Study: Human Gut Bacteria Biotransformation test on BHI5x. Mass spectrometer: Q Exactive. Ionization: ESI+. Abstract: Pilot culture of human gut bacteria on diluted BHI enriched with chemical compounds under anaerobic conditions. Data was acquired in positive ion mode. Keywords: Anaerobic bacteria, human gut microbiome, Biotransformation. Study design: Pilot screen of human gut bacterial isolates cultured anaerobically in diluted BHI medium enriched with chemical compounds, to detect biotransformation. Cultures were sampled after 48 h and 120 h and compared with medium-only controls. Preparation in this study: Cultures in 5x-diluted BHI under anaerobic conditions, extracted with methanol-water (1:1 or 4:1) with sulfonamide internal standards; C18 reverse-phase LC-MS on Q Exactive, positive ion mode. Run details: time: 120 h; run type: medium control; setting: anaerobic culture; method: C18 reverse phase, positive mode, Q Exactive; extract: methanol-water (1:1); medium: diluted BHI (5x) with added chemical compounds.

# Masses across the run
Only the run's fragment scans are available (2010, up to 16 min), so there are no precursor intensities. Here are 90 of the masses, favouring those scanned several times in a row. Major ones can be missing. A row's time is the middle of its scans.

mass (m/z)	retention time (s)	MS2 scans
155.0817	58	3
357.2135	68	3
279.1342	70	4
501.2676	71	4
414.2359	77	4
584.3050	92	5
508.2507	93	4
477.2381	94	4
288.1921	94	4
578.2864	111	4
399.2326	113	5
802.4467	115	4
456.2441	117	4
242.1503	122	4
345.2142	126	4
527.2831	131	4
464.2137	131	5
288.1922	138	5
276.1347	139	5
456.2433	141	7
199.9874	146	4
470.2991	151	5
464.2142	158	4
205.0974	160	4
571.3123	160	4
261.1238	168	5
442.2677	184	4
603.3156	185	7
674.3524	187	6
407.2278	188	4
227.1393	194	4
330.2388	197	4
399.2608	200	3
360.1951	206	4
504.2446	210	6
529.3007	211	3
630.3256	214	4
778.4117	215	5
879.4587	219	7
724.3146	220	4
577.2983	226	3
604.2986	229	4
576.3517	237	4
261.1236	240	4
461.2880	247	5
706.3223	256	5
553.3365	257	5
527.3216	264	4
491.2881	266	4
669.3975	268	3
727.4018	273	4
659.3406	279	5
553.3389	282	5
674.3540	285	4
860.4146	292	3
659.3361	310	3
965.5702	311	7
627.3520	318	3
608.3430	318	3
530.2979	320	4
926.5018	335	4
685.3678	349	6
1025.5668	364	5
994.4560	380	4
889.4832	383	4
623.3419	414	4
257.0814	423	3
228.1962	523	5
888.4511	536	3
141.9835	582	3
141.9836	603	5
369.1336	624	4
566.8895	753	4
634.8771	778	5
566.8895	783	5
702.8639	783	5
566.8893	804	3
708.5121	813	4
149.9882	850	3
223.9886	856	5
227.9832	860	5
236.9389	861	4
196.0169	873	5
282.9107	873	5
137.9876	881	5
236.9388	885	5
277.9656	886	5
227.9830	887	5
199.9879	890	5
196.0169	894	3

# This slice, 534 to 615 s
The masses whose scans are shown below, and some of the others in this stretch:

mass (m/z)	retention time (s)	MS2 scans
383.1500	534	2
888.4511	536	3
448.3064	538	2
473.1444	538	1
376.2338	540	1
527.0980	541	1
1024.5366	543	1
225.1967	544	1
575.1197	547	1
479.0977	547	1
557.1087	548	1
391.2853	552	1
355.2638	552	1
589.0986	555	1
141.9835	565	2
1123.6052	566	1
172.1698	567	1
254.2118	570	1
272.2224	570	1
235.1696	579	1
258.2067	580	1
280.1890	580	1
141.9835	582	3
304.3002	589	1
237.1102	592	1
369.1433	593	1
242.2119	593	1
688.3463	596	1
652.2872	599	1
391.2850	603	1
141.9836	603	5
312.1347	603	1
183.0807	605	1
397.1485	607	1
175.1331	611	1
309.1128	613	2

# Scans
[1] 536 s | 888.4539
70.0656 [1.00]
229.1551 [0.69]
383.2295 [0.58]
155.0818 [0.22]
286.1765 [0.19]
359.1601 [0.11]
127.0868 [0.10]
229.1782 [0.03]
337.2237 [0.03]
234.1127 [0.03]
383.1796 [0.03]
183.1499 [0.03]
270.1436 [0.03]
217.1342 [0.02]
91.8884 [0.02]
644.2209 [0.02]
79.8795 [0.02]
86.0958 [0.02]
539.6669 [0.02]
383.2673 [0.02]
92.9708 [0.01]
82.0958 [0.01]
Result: Small ions: 155.0818 C7H11N2O2+, 127.0868 C6H11N2O+, 70.0656 C4H8N+. No confident formula. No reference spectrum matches.

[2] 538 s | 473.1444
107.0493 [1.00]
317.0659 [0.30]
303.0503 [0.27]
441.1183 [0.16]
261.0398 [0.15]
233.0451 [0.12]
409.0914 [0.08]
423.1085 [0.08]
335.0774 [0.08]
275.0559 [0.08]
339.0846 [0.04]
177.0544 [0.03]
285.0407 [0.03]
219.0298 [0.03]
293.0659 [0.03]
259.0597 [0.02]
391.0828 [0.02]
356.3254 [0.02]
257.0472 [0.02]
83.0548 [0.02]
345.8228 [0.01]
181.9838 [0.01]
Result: Ion formula probably C24H25O10+.
Peak assignments: 441.1183: C23H21O9+ loss of CH4O; 423.1085: C23H19O8+; 409.0914: C22H17O8+; 335.0774: C16H15O8+ loss of C8H10O2; 317.0659: C16H13O7+ loss of C8H12O3; 303.0503: C15H11O7+ loss of C9H14O3; 275.0559: C14H11O6+ loss of C10H14O4; 261.0398: C13H9O6+; 233.0451: C12H9O5+; 107.0493: C7H7O+

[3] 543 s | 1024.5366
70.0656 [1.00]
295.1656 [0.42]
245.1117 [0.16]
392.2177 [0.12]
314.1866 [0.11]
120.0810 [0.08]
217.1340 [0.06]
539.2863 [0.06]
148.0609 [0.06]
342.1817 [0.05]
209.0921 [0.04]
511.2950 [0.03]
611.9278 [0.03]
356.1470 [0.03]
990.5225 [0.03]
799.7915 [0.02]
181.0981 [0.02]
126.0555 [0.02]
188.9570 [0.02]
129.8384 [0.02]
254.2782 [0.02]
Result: Small ions: 148.0609 C5H10NO4+, 120.0810 C8H10N+, 70.0656 C4H8N+. No confident formula. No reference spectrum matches.

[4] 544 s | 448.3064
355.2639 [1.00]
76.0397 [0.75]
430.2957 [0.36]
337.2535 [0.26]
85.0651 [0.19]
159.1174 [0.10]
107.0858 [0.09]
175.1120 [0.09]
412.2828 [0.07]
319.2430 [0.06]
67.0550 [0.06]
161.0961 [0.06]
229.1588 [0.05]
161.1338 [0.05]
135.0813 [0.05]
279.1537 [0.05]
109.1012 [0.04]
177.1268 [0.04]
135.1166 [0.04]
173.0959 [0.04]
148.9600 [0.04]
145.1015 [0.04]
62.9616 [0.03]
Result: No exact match. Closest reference: Ala-aMCA, CC(NC(=O)CCC(C)C1CCC2C3C(O)C(O)C4CC(O)CCC4(C)C3CCC12C)C(=O)O ([M+H-H2O]+ 462.3214), shifted by -14.0157 (-CH2). That gives C26H42NO5+. Treat the relationship as a lead only.
Peak assignments: 430.2957: C26H40NO4+ loss of H2O; 355.2639: C24H35O2+ loss of C2H7NO3; 337.2535: C24H33O+; 319.2430: C24H31+; 229.1588: C16H21O+; 177.1268: C12H17O+; 175.1120: C12H15O+; 161.0961: C11H13O+; 159.1174: C12H15+; 145.1015: C11H13+; 135.1166: C10H15+; 109.1012: C8H13+; 107.0858: C8H11+; 85.0651: C5H9O+; 76.0397: C2H6NO2+; 67.0550: C5H7+

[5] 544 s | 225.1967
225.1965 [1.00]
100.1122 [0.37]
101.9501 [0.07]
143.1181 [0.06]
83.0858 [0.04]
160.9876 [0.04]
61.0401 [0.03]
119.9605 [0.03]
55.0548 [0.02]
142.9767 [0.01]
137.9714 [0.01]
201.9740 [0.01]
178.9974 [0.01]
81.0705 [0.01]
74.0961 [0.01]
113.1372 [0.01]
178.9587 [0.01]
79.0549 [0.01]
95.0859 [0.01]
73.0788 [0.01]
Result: C13H24N2O, seen as [M+H]+; assigned to Dicyclohexylurea, O=C(NC1CCCCC1)NC1CCCCC1. Likely class: Organic carbonic acids and derivatives.
Peak assignments: 225.1965: precursor; 143.1181: C7H15N2O+ loss of C6H10; 100.1122: C6H14N+ loss of C7H11NO; 83.0858: C6H11+ loss of C7H14N2O; 55.0548: C4H7+ loss of C9H18N2O
Possible structures for C13H24N2O [M+H]+ (probability): 93% Dicyclohexylurea, O=C(NC1CCCCC1)NC1CCCCC1; 7% other

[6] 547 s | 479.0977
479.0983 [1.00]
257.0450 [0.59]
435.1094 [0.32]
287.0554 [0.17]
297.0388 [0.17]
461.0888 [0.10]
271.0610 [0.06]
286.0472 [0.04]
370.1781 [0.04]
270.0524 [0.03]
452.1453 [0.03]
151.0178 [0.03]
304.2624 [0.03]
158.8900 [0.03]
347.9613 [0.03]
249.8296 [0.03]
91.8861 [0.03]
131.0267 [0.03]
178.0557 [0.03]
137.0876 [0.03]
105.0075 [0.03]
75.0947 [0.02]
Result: Ion formula C25H19O10+; adduct and structure open.
Peak assignments: 479.0983: precursor; 461.0888: C25H17O9+ loss of H2O; 435.1094: C24H19O8+ loss of CO2; 297.0388: C16H9O6+ loss of C9H10O4; 287.0554: C15H11O6+ loss of C10H8O4; 271.0610: C15H11O5+; 257.0450: C14H9O5+

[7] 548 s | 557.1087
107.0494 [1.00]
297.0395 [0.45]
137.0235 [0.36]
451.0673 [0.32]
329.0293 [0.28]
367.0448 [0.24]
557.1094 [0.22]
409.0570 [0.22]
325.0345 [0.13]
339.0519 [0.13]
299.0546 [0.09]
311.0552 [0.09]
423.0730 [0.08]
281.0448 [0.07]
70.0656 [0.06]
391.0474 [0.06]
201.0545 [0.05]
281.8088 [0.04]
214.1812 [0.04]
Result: C30H21O11+; most likely C30H20O11 as [M+H]+. No structure assigned. Likely class: 2-arylbenzofuran flavonoids.
Peak assignments: 557.1094: precursor; 451.0673: C23H15O10+ loss of C7H6O; 423.0730: C22H15O9+ loss of C8H6O2; 409.0570: C21H13O9+ loss of C9H8O2; 367.0448: C19H11O8+ loss of C11H10O3; 329.0293: C16H9O8+; 325.0345: C17H9O7+; 311.0552: C17H11O6+; 299.0546: C16H11O6+; 297.0395: C16H9O6+; 281.0448: C16H9O5+; 201.0545: C12H9O3+; 137.0235: C7H5O3+; 107.0494: C7H7O+

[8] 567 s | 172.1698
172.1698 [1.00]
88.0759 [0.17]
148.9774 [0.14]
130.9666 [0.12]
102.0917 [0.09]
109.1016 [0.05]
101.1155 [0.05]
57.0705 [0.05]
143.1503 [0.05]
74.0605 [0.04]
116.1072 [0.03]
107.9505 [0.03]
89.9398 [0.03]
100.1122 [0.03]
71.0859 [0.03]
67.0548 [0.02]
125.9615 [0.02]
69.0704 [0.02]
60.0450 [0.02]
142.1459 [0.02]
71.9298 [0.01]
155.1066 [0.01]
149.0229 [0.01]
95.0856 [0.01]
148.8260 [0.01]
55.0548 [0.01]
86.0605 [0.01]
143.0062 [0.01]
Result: C10H22NO+; most likely C10H21NO as [M+H]+. No structure assigned.
Peak assignments: 172.1698: precursor; 116.1072: C6H14NO+ loss of C4H8; 109.1016: C8H13+; 102.0917: C5H12NO+ loss of C5H10; 100.1122: C6H14N+ loss of C4H8O; 95.0856: C7H11+; 88.0759: C4H10NO+ loss of C6H12; 86.0605: C4H8NO+ loss of C6H14; 74.0605: C3H8NO+ loss of C7H14; 71.0859: C5H11+ loss of C5H11NO; 69.0704: C5H9+ loss of C5H13NO; 67.0548: C5H7+; 60.0450: C2H6NO+ loss of C8H16; 57.0705: C4H9+ loss of C6H13NO; 55.0548: C4H7+ loss of C6H15NO
Possible structures for C10H21NO [M+H]+ (probability): 12% Decanamide, CCCCCCCCCC(N)=O; 7% N,N-Dimethyloctanamide, CCCCCCCC(=O)N(C)C; 81% other

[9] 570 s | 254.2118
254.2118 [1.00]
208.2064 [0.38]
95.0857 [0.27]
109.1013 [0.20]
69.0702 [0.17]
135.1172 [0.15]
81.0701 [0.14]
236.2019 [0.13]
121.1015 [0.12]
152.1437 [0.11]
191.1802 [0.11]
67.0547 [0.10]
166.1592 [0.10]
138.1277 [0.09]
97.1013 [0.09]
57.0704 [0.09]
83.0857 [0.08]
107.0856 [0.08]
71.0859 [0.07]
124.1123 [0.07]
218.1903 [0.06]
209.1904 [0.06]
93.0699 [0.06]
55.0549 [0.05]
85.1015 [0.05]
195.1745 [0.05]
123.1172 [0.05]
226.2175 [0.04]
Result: Ion formula C15H28NO2+; adduct and structure open.
Peak assignments: 254.2118: precursor; 236.2019: C15H26NO+ loss of H2O; 226.2175: C14H28NO+ loss of CO; 218.1903: C15H24N+ loss of 2 H2O; 209.1904: C14H25O+ loss of CH3NO; 208.2064: C14H26N+ loss of CH2O2; 195.1745: C13H23O+ loss of C2H5NO; 191.1802: C14H23+ loss of CH5NO2; 166.1592: C11H20N+ loss of C4H8O2; 152.1437: C10H18N+ loss of C5H10O2; 138.1277: C9H16N+ loss of C6H12O2; 135.1172: C10H15+ loss of C5H13NO2; 124.1123: C8H14N+ loss of C7H14O2; 123.1172: C9H15+ loss of C6H13NO2; 121.1015: C9H13+ loss of C6H15NO2; 109.1013: C8H13+ loss of C7H15NO2; 107.0856: C8H11+ loss of C7H17NO2; 97.1013: C7H13+ loss of C8H15NO2; 95.0857: C7H11+ loss of C8H17NO2; 93.0699: C7H9+ loss of C8H19NO2; 85.1015: C6H13+ loss of C9H15NO2; 83.0857: C6H11+ loss of C9H17NO2; 81.0701: C6H9+ loss of C9H19NO2; 71.0859: C5H11+ loss of C10H17NO2; 69.0702: C5H9+ loss of C10H19NO2; 67.0547: C5H7+ loss of C10H21NO2; 57.0704: C4H9+ loss of C11H19NO2; 55.0549: C4H7+ loss of C11H21NO2

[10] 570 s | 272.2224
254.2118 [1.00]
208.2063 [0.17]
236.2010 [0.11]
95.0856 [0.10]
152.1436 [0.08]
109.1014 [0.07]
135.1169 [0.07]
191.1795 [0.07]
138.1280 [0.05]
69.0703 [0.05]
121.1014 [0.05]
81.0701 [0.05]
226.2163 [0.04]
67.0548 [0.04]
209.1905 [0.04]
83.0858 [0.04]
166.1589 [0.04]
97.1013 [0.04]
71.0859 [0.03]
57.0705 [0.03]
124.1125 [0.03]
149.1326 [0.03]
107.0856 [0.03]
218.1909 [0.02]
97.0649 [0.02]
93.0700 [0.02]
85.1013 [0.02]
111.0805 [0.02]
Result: C15H30NO3+; most likely C15H29NO3 as [M+H]+. No structure assigned.
Peak assignments: 254.2118: C15H28NO2+ loss of H2O; 236.2010: C15H26NO+ loss of 2 H2O; 226.2163: C14H28NO+ loss of CH2O2; 208.2063: C14H26N+ loss of CH2O2 + H2O; 191.1795: C14H23+; 152.1436: C10H18N+ loss of C5H12O3; 138.1280: C9H16N+ loss of C6H14O3; 135.1169: C10H15+; 121.1014: C9H13+; 109.1014: C8H13+ loss of C7H17NO3; 95.0856: C7H11+ loss of C8H19NO3; 81.0701: C6H9+ loss of C9H21NO3; 69.0703: C5H9+; 67.0548: C5H7+
Possible structures for C15H29NO3 [M+H]+ (probability): 16% 15-amino-15-oxopentadecanoic acid, NC(=O)CCCCCCCCCCCCCC(=O)O (in silico); 84% other

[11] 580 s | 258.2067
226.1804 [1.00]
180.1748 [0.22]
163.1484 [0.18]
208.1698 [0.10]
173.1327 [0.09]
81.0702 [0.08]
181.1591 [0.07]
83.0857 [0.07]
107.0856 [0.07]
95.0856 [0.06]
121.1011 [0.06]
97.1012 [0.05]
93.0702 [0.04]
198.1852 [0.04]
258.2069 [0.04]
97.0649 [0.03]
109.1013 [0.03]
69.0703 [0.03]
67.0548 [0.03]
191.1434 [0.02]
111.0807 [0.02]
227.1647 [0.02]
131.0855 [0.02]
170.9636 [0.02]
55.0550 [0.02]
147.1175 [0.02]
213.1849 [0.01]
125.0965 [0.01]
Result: Ion formula C14H28NO3+; adduct and structure open. Likely class: Fatty Acyls.
Peak assignments: 258.2069: precursor; 226.1804: C13H24NO2+ loss of CH4O; 208.1698: C13H22NO+; 198.1852: C12H24NO+ loss of C2H4O2; 181.1591: C12H21O+ loss of C2H7NO2; 180.1748: C12H22N+ loss of C2H6O3; 173.1327: C13H17+; 163.1484: C12H19+; 121.1011: C9H13+; 107.0856: C8H11+; 97.1012: C7H13+ loss of C7H15NO3; 95.0856: C7H11+ loss of C7H17NO3; 93.0702: C7H9+; 83.0857: C6H11+ loss of C8H17NO3; 81.0702: C6H9+ loss of C8H19NO3

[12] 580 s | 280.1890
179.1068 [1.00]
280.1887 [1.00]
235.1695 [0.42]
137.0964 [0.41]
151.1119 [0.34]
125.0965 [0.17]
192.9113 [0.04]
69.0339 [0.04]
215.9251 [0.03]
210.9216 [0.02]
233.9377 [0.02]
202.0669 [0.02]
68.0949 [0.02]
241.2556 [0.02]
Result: C14H27NNaO3+; most likely C14H27NO3 as [M+Na]+. No structure assigned. Likely class: Fatty Acyls. Another ion of the same compound would help confirm this.
Peak assignments: 280.1887: precursor; 179.1068: C11H15O2+; 151.1119: C10H15O+; 137.0964: C9H13O+; 125.0965: C8H13O+ loss of C6H14NNaO2

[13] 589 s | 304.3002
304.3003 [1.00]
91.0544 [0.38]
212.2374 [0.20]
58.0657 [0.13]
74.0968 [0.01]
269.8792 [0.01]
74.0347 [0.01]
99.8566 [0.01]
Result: Ion formula C21H38N+; adduct and structure open. Likely class: Benzene and substituted derivatives.
Peak assignments: 304.3003: precursor; 212.2374: C14H30N+ loss of C7H8; 91.0544: C7H7+; 58.0657: C3H8N+

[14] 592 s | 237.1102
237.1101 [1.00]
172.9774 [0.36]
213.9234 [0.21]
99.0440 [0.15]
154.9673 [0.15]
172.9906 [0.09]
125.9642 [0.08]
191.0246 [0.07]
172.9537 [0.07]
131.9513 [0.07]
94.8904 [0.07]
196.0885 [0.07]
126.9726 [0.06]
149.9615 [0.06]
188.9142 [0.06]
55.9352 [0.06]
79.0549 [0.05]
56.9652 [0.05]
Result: Small ions: 99.0440 C5H7O2+, 79.0549 C6H7+. No confident formula. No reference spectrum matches.

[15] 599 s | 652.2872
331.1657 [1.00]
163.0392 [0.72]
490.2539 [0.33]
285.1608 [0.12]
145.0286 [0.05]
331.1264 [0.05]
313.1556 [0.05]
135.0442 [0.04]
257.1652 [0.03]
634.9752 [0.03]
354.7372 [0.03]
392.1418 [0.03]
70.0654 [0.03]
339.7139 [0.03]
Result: Formula candidates: C34H42N3O10+ 0.10. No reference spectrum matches.

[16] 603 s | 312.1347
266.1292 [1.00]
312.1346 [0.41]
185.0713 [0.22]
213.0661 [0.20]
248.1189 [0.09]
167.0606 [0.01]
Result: C17H18N3O3+; most likely C17H17N3O3 as [M+H]+. No structure assigned.
Peak assignments: 312.1346: precursor; 266.1292: C16H16N3O+ loss of CH2O2; 248.1189: C16H14N3+ loss of CH2O2 + H2O; 213.0661: C12H9N2O2+ loss of C5H9NO; 185.0713: C11H9N2O+ loss of C6H9NO2
Possible structures for C17H17N3O3 [M+H]+ (probability): 31% CC(C)C(NC(=O)c1cc2c(cn1)[nH]c1ccccc12)C(=O)O; 9% CC(C)C(NC(=O)c1nccc2c1[nH]c1ccccc12)C(=O)O (in silico); 60% other

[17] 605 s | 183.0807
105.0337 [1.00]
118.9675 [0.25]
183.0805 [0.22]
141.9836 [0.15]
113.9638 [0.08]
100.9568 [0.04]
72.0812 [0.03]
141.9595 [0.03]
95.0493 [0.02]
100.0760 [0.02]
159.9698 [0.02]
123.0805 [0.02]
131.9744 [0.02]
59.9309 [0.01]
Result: [M+H]+ of C13H10O, probably Benzophenone, O=C(c1ccccc1)c1ccccc1. Likely class: Benzene and substituted derivatives.
Peak assignments: 183.0805: precursor; 105.0337: C7H5O+ benzoyl
Possible structures for C13H10O [M+H]+ (probability): 84% Benzophenone, O=C(c1ccccc1)c1ccccc1; 4% 1-phenylhepta-3,5-diyn-1-one, CC#CC#CCC(=O)c1ccccc1; 12% other

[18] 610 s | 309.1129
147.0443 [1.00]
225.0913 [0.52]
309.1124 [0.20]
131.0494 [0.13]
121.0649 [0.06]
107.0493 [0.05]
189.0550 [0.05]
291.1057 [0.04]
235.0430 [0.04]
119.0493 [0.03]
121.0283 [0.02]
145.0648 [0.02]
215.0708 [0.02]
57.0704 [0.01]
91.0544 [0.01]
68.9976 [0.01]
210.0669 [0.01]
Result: [M+H]+, C19H16O4, O=C(C=Cc1ccc(O)cc1)CC(=O)C=Cc1ccc(O)cc1, Bisdemethoxycurcumin [level 2] The isomer 5-hydroxy-1,7-bis(4-hydroxyphenyl)hepta-1,4,6-trien-3-one (O=C(C=Cc1ccc(O)cc1)C=C(O)C=Cc1ccc(O)cc1) fits about as well.
Peak assignments: 309.1124: precursor; 225.0913: C15H13O2+ loss of C4H4O2; 215.0708: C13H11O3+ loss of C6H6O; 189.0550: C11H9O3+ loss of C8H8O; 147.0443: C9H7O2+ loss of C10H10O2; 145.0648: C10H9O+ loss of C9H8O3; 131.0494: C9H7O+ loss of C10H10O3; 121.0649: C8H9O+ loss of C11H8O3; 121.0283: C7H5O2+ loss of C12H12O2; 119.0493: C8H7O+ loss of C11H10O3; 107.0493: C7H7O+; 68.9976: C3HO2+

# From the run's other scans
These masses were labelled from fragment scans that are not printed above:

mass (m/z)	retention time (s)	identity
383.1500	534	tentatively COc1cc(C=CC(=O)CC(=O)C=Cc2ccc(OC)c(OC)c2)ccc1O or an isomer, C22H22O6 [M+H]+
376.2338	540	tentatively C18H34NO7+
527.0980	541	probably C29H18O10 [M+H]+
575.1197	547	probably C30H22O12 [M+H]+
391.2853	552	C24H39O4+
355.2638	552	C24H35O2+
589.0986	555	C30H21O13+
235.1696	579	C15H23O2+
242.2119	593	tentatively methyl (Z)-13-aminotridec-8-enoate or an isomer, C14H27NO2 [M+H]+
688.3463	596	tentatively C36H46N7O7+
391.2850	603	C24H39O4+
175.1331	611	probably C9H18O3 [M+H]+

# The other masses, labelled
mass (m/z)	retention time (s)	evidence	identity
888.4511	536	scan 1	no label
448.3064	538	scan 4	C26H42NO5+
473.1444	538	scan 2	tentatively C24H25O10+
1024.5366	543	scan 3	no label
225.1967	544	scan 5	Dicyclohexylurea, C13H24N2O [M+H]+, usually a lab contaminant
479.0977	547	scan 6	C25H19O10+
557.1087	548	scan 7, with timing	probably [M+H-H2O]+ of the molecule that gives 575.1197 (C30H22O12)
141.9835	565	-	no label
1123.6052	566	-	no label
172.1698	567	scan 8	probably C10H21NO [M+H]+
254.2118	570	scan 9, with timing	probably [M+H-H2O]+ of the molecule that gives 272.2224 (C15H29NO3)
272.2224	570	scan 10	probably C15H29NO3 [M+H]+
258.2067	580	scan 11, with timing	probably [M+H]+ of the molecule that gives 280.1890 (C14H27NO3)
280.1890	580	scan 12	probably C14H27NO3 [M+Na]+
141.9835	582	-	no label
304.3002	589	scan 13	C21H38N+
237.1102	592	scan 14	no label
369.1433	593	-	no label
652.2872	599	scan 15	no label
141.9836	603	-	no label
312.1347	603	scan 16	probably C17H17N3O3 [M+H]+
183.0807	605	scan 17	likely Benzophenone, C13H10O [M+H]+, usually a lab contaminant
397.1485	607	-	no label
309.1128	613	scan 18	putatively Bisdemethoxycurcumin or an isomer, C19H16O4 [M+H]+

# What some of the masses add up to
- At 547 s, 2 masses probably come from one molecule, C30H22O12: 575.1197 [M+H]+ and 557.1087 [M+H-H2O]+.
- At 570 s, 2 masses probably come from one molecule, C15H29NO3: 272.2224 [M+H]+ and 254.2118 [M+H-H2O]+.
- At 580 s, 2 masses probably come from one molecule, C14H27NO3: 280.1890 [M+Na]+ and 258.2067 [M+H]+.